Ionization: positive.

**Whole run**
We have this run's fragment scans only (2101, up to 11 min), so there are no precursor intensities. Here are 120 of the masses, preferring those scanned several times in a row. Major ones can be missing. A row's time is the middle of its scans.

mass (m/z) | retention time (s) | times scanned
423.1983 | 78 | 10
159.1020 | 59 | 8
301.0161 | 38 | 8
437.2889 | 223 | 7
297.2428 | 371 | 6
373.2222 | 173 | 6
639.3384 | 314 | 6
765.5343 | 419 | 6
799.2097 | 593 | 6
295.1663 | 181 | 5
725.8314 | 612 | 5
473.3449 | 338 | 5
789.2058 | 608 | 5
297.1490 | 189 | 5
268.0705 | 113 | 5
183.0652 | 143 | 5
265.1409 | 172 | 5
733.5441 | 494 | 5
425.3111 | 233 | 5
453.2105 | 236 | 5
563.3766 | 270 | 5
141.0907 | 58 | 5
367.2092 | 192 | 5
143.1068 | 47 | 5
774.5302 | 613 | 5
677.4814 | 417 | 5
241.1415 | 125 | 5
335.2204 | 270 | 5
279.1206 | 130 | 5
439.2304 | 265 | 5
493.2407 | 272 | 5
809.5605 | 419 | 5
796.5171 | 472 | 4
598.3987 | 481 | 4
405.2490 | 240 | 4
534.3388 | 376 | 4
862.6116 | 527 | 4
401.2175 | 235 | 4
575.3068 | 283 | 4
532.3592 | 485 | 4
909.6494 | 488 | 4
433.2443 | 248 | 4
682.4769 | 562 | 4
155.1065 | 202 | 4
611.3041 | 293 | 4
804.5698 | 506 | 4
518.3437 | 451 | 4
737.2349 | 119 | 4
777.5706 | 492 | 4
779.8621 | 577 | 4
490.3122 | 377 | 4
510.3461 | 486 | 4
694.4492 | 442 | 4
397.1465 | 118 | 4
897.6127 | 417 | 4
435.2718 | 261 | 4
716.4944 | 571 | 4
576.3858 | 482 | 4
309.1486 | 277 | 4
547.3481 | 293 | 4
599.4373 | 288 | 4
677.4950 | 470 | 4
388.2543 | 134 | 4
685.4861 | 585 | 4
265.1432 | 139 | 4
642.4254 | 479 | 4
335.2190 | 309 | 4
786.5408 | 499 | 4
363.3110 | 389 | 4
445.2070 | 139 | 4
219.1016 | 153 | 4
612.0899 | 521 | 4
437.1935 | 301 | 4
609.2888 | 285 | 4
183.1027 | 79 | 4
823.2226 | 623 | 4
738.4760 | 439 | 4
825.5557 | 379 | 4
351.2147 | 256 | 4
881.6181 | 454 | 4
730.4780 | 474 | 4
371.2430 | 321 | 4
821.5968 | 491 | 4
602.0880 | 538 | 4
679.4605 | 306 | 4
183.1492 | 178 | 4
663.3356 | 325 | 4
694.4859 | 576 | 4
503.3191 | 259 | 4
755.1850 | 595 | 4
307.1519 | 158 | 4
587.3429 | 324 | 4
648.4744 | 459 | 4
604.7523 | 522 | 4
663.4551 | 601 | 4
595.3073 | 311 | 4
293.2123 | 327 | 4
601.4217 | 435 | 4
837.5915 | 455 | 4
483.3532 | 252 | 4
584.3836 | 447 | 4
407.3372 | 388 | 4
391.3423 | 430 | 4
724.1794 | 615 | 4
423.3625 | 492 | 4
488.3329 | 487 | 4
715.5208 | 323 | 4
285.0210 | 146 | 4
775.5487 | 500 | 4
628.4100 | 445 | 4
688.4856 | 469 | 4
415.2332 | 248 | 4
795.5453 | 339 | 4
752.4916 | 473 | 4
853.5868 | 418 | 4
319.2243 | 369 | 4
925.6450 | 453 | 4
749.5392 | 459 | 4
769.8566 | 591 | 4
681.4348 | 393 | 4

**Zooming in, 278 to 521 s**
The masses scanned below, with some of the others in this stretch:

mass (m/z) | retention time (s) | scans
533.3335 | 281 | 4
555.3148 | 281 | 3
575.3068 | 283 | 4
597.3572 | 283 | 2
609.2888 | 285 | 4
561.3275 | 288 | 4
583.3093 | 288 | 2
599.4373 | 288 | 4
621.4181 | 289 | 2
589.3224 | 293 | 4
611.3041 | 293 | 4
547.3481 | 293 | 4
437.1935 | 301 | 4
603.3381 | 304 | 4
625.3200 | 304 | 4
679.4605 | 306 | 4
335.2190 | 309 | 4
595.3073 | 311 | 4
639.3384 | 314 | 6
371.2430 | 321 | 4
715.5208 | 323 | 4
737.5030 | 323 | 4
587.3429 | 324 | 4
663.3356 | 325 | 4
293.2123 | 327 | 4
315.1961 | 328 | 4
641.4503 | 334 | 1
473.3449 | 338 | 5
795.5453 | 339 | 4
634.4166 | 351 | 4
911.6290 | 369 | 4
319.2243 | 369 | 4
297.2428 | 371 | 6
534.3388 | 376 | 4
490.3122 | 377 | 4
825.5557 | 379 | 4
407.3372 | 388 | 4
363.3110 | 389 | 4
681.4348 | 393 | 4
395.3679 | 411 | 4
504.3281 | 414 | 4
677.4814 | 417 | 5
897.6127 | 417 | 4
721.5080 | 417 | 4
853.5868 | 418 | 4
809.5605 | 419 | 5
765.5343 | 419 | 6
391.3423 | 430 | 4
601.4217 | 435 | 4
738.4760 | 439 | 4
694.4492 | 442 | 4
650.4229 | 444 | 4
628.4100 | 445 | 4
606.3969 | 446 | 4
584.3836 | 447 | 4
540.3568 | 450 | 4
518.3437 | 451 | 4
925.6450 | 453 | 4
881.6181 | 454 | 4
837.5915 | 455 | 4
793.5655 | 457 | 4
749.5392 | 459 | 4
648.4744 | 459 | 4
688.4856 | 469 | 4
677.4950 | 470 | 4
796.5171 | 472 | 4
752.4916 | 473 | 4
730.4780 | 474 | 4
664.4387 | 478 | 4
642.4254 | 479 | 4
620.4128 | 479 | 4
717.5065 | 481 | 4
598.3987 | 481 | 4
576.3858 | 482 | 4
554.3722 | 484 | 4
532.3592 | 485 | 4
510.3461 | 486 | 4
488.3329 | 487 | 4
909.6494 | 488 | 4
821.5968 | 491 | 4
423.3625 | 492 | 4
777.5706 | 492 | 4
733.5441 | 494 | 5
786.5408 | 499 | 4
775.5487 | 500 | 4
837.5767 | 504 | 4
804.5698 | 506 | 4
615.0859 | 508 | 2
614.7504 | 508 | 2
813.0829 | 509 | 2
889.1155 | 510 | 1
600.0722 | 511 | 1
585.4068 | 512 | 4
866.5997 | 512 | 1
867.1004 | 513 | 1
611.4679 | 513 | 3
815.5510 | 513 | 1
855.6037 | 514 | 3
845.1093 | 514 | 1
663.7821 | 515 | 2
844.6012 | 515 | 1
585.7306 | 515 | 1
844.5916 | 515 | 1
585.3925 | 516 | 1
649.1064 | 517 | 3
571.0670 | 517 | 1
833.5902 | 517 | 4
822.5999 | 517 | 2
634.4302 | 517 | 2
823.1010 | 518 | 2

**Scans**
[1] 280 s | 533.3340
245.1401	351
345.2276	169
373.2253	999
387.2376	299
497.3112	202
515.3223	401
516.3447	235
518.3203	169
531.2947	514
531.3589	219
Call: Ion formula probably C27H49O10+. This scan alone may not settle the call.

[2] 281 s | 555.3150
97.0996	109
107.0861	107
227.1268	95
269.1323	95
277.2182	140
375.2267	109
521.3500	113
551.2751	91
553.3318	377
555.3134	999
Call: Ion formula probably C27H48NaO10+. Another ion of the same compound would help confirm this.

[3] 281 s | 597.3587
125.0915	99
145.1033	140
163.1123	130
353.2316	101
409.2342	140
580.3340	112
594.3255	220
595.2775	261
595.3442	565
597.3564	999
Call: Unassigned.

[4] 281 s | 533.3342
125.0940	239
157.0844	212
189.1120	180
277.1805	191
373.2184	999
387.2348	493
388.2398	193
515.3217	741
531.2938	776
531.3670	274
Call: Ion formula probably C27H49O10+. This scan alone may not settle the call.

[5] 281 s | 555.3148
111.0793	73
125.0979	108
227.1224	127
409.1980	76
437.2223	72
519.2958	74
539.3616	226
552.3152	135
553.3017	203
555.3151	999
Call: Ion formula probably C27H48NaO10+. Another ion of the same compound would help confirm this.

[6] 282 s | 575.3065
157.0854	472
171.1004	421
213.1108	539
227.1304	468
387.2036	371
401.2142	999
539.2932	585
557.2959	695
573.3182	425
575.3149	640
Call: Neutral losses: H2O to 557.2959.

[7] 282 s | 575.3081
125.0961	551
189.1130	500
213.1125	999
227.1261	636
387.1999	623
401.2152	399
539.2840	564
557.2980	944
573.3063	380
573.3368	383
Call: Ion formula probably C28H47O12+. This scan alone may not settle the call.

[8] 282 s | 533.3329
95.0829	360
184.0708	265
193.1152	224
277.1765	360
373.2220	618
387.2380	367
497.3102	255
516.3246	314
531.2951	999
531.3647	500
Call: Ion formula probably C27H49O10+. This scan alone may not settle the call.

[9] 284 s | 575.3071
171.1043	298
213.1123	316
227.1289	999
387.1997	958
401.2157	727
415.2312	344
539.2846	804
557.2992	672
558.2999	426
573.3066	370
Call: Composition C28H47O12+; not identified further.
Assigned peaks:
- 213.1123: C11H17O4+
- 387.1997: C19H31O8+
- 401.2157: C20H33O8+
- 415.2312: C21H35O8+
- 539.2846: C28H43O10+ (2 H2O lost)
- 558.2999: C28H46O11+•

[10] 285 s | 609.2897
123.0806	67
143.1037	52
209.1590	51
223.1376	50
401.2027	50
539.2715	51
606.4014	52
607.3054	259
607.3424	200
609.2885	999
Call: Fragments with one fitting formula: 123.0806 C8H11O+.

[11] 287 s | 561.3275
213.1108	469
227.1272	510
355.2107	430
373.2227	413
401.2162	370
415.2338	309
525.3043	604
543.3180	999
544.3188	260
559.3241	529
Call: Composition C28H49O11+; not identified further.
Assigned peaks:
- 213.1108: C11H17O4+
- 227.1272: C12H19O4+
- 355.2107: C19H31O6+
- 373.2227: C19H33O7+
- 401.2162: C20H33O8+
- 415.2338: C21H35O8+
- 525.3043: C28H45O9+ (2 H2O lost)

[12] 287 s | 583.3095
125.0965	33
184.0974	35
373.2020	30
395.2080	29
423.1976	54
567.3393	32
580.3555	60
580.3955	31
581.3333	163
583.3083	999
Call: Composition C28H48NaO11+; not identified further. Another ion of the same compound would help confirm this.

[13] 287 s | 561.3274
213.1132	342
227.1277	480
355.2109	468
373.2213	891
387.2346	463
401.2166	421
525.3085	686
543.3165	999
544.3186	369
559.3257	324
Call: Ion formula probably C28H49O11+.
Assigned peaks:
- 227.1277: C12H19O4+
- 355.2109: C19H31O6+
- 373.2213: C19H33O7+
- 401.2166: C20H33O8+
- 543.3165: C28H47O10+ (H2O lost)

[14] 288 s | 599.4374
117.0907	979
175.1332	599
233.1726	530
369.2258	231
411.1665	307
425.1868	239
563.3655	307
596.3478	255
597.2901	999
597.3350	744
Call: Composition C30H63O11+; not identified further. This scan alone may not settle the call.

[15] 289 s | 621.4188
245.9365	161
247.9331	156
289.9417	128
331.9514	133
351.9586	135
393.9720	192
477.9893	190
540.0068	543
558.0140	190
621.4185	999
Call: Composition C30H62NaO11+; not identified further. Another ion of the same compound would help confirm this. Much of the strong signal is not assigned to this ion.

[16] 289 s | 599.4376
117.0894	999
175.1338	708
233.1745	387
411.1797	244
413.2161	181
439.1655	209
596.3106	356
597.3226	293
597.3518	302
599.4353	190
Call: Composition C30H63O11+; not identified further. Much of the strong signal is not assigned to this ion.

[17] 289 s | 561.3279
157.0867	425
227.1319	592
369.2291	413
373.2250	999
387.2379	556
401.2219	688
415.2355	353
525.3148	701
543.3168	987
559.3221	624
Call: Composition C28H49O11+; not identified further. This scan alone may not settle the call.

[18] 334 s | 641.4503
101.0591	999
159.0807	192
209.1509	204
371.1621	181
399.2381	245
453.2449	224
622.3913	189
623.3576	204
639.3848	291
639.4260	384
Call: Ion formula probably C32H65O12+. This scan alone may not settle the call. Much of the strong signal is not assigned to this ion.

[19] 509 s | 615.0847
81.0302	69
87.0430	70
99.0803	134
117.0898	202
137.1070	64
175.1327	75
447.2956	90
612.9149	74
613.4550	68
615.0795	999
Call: Fragments with one fitting formula: 137.1070 C8H13N2+, 99.0803 C6H11O+.

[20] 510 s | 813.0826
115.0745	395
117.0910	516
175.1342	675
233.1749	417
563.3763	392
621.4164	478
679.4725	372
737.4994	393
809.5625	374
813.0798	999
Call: Fragments with one fitting formula: 117.0910 C6H13O2+.

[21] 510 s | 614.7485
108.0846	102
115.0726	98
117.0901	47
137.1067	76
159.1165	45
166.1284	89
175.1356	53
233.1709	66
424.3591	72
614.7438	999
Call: Fragments with one fitting formula: 159.1165 C12H15+, 137.1067 C8H13N2+.

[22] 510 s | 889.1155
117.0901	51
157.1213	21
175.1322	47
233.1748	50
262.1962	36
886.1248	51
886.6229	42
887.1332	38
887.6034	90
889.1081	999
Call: No confident match or formula.

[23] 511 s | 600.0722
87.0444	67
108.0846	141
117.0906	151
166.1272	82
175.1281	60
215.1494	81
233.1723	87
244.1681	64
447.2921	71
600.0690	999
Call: Fragments with one fitting formula: 117.0906 C6H13O2+, 87.0444 C4H7O2+.

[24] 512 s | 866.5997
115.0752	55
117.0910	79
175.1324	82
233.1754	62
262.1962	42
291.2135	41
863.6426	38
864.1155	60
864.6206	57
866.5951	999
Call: Fragments with one fitting formula: 117.0910 C6H13O2+, 115.0752 C6H11O2+.

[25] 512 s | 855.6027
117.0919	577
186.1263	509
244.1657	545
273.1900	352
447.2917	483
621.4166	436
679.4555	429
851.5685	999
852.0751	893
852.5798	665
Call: No confident match or formula.

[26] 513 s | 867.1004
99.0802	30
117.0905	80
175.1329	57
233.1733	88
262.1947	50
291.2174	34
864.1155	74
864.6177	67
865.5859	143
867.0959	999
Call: Fragments with one fitting formula: 99.0802 C6H11O+.

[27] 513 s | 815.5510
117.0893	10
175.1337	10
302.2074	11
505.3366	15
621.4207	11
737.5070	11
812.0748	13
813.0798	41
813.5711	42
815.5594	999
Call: Unknown.

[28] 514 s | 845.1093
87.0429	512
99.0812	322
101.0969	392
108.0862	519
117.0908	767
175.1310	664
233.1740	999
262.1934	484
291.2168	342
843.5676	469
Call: Fragments with one fitting formula: 117.0908 C6H13O2+.

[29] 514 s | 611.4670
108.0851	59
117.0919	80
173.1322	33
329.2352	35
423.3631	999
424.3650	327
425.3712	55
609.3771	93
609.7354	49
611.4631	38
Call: C39H63O5+; most likely C39H62O5 as [M+H]+. No structure assigned. Likely class: Prenol lipids. This scan alone may not settle the call.
Assigned peaks:
- 423.3631: C30H47O+
- 611.4631: precursor

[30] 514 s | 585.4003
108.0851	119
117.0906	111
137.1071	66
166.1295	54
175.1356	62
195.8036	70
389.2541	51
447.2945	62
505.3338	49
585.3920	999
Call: Fragments with one fitting formula: 137.1071 C8H13N2+.

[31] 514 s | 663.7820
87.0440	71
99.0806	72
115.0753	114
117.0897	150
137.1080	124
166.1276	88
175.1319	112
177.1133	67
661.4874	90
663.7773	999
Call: Fragments with one fitting formula: 115.0753 C6H11O2+, 99.0806 C6H11O+, 87.0440 C4H7O2+.

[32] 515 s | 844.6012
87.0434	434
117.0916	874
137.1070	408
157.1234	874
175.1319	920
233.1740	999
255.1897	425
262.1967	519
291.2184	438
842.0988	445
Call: Fragments with one fitting formula: 137.1070 C8H13N2+, 87.0434 C4H7O2+.

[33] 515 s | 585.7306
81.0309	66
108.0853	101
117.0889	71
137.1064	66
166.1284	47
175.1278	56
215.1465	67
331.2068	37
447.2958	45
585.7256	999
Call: Fragments with one fitting formula: 137.1064 C8H13N2+.

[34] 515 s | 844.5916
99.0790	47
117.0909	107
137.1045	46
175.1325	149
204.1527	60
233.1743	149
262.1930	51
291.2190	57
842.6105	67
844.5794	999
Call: Fragments with one fitting formula: 117.0909 C6H13O2+.

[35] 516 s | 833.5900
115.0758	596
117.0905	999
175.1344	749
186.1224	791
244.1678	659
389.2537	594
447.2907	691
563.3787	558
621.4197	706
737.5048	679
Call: Fragments with one fitting formula: 115.0758 C6H11O2+.

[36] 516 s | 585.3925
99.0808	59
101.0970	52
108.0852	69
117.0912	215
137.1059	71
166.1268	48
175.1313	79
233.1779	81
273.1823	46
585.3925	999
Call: Fragments with one fitting formula: 117.0912 C6H13O2+, 99.0808 C6H11O+.

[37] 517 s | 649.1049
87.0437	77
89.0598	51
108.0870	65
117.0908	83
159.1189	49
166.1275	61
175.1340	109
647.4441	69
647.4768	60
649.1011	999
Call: Fragments with one fitting formula: 117.0908 C6H13O2+, 89.0598 C4H9O2+, 87.0437 C4H7O2+. Possible markers: 89.0598 (polyethylene glycol unit).

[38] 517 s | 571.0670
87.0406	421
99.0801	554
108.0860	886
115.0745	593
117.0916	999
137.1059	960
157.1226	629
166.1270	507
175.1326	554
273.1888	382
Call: Fragments with one fitting formula: 157.1226 C9H17O2+, 99.0801 C6H11O+.

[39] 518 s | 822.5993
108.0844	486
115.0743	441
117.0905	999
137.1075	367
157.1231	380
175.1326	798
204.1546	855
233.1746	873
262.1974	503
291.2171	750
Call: Ion formula probably C47H85NO8P+. This scan alone may not settle the call.

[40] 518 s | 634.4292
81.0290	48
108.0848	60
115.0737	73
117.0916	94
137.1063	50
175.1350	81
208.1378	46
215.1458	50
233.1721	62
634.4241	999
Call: Fragments with one fitting formula: 137.1063 C8H13N2+.

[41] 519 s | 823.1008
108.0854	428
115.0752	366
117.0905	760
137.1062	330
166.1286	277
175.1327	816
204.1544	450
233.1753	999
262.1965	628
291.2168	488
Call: Fragments with one fitting formula: 115.0752 C6H11O2+.

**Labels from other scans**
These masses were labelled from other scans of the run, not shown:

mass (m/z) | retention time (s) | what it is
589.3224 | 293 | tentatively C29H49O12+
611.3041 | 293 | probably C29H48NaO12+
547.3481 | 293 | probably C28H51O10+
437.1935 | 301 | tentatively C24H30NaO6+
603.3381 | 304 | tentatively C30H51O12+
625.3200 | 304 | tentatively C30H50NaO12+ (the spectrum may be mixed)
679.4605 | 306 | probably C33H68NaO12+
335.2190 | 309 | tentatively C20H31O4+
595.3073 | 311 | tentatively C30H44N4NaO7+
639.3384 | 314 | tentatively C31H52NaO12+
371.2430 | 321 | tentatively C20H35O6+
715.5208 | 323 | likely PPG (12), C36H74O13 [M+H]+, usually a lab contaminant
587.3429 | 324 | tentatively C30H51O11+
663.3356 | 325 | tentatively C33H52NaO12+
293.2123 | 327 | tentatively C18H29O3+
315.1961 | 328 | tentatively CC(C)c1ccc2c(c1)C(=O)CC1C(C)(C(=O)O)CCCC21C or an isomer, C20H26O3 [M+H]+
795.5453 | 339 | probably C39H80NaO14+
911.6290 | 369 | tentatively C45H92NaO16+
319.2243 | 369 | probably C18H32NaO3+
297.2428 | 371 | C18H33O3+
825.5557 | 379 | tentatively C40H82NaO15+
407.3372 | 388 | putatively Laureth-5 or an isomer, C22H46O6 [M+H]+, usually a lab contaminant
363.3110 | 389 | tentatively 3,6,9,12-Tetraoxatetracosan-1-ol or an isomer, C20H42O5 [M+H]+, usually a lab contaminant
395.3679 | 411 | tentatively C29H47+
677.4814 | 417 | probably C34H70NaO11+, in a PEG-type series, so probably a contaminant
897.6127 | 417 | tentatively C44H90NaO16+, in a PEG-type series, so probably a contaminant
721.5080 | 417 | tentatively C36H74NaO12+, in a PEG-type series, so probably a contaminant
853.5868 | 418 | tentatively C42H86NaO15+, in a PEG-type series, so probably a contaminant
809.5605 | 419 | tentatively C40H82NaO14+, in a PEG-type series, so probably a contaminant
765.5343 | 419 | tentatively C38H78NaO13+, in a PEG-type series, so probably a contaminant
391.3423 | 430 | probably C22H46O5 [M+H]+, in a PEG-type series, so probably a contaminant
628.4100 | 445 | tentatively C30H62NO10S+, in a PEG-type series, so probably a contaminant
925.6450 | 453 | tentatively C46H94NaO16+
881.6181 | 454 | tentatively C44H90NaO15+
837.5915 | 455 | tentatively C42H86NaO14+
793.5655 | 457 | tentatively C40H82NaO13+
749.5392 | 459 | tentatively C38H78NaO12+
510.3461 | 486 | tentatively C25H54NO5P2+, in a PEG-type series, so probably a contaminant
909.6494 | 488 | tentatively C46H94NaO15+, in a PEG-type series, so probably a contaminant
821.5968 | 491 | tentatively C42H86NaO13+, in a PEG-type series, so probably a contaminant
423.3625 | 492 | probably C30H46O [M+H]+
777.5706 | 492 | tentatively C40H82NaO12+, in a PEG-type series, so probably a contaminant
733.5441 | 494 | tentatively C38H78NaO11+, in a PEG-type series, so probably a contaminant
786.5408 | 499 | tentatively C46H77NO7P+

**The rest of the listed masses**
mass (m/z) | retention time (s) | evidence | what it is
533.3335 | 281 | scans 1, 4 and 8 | tentatively C27H49O10+
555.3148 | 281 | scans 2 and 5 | tentatively C27H48NaO10+
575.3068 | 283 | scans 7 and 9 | tentatively C28H47O12+
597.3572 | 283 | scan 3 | no label
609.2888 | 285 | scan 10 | no label
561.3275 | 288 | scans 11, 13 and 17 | C28H49O11+
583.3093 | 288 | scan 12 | probably C28H48NaO11+
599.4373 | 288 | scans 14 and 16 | probably C30H63O11+
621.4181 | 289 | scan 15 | probably C30H62NaO11+ (the spectrum may be mixed)
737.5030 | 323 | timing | probably [M+Na]+ of the molecule that gives 715.5208 (likely PPG (12)), usually a lab contaminant
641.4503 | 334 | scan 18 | tentatively C32H65O12+ (the spectrum may be mixed)
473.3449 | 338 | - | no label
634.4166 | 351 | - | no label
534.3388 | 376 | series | probably an ethoxylated polymer, in a series 44.026 Da apart in neutral mass
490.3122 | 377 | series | probably an ethoxylated polymer, in a series 44.026 Da apart in neutral mass
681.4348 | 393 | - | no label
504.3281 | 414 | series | probably an ethoxylated polymer, in a series 44.026 Da apart in neutral mass
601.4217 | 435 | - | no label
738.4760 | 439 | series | probably an ethoxylated polymer, in a series 44.026 Da apart in neutral mass
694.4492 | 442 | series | probably an ethoxylated polymer, in a series 44.026 Da apart in neutral mass
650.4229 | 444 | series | probably an ethoxylated polymer, in a series 44.026 Da apart in neutral mass
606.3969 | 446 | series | probably an ethoxylated polymer, in a series 44.026 Da apart in neutral mass
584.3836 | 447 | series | probably an ethoxylated polymer, in a series 44.026 Da apart in neutral mass
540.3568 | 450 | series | probably an ethoxylated polymer, in a series 44.026 Da apart in neutral mass
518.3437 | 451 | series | probably an ethoxylated polymer, in a series 44.026 Da apart in neutral mass
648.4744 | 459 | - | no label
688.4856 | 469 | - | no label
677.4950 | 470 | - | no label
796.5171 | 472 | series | probably an ethoxylated polymer, in a series 44.026 Da apart in neutral mass
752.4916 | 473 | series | probably an ethoxylated polymer, in a series 44.026 Da apart in neutral mass
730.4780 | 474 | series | probably an ethoxylated polymer, in a series 44.026 Da apart in neutral mass
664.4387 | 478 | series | probably an ethoxylated polymer, in a series 44.026 Da apart in neutral mass
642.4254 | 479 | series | probably an ethoxylated polymer, in a series 44.026 Da apart in neutral mass
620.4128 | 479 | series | probably an ethoxylated polymer, in a series 44.026 Da apart in neutral mass
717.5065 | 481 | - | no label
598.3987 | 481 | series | probably an ethoxylated polymer, in a series 44.026 Da apart in neutral mass
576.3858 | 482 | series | probably an ethoxylated polymer, in a series 44.026 Da apart in neutral mass
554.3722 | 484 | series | probably an ethoxylated polymer, in a series 44.026 Da apart in neutral mass
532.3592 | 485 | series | probably an ethoxylated polymer, in a series 44.026 Da apart in neutral mass
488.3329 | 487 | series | probably an ethoxylated polymer, in a series 44.026 Da apart in neutral mass
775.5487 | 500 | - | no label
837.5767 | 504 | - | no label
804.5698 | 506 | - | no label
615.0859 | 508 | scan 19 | no label
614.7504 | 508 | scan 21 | no label
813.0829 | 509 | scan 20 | no label
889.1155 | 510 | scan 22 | no label
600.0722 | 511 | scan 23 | no label
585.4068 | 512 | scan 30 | no label
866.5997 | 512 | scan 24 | no label
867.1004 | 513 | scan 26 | no label
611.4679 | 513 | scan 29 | probably C39H62O5 [M+H]+
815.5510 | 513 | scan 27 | no label
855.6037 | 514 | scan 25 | no label
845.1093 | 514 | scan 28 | no label
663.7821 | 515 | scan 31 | no label
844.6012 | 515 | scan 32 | no label
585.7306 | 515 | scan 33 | no label
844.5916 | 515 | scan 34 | no label
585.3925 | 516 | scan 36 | no label
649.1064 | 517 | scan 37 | no label
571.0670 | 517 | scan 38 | no label
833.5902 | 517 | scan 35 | no label
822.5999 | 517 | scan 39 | tentatively C47H85NO8P+
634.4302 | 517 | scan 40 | no label
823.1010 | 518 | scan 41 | no label

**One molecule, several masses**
- At 323 s, 2 masses probably come from one molecule, likely PPG (12) (C36H74O13), usually a lab contaminant: 715.5208 [M+H]+ and 737.5030 [M+Na]+.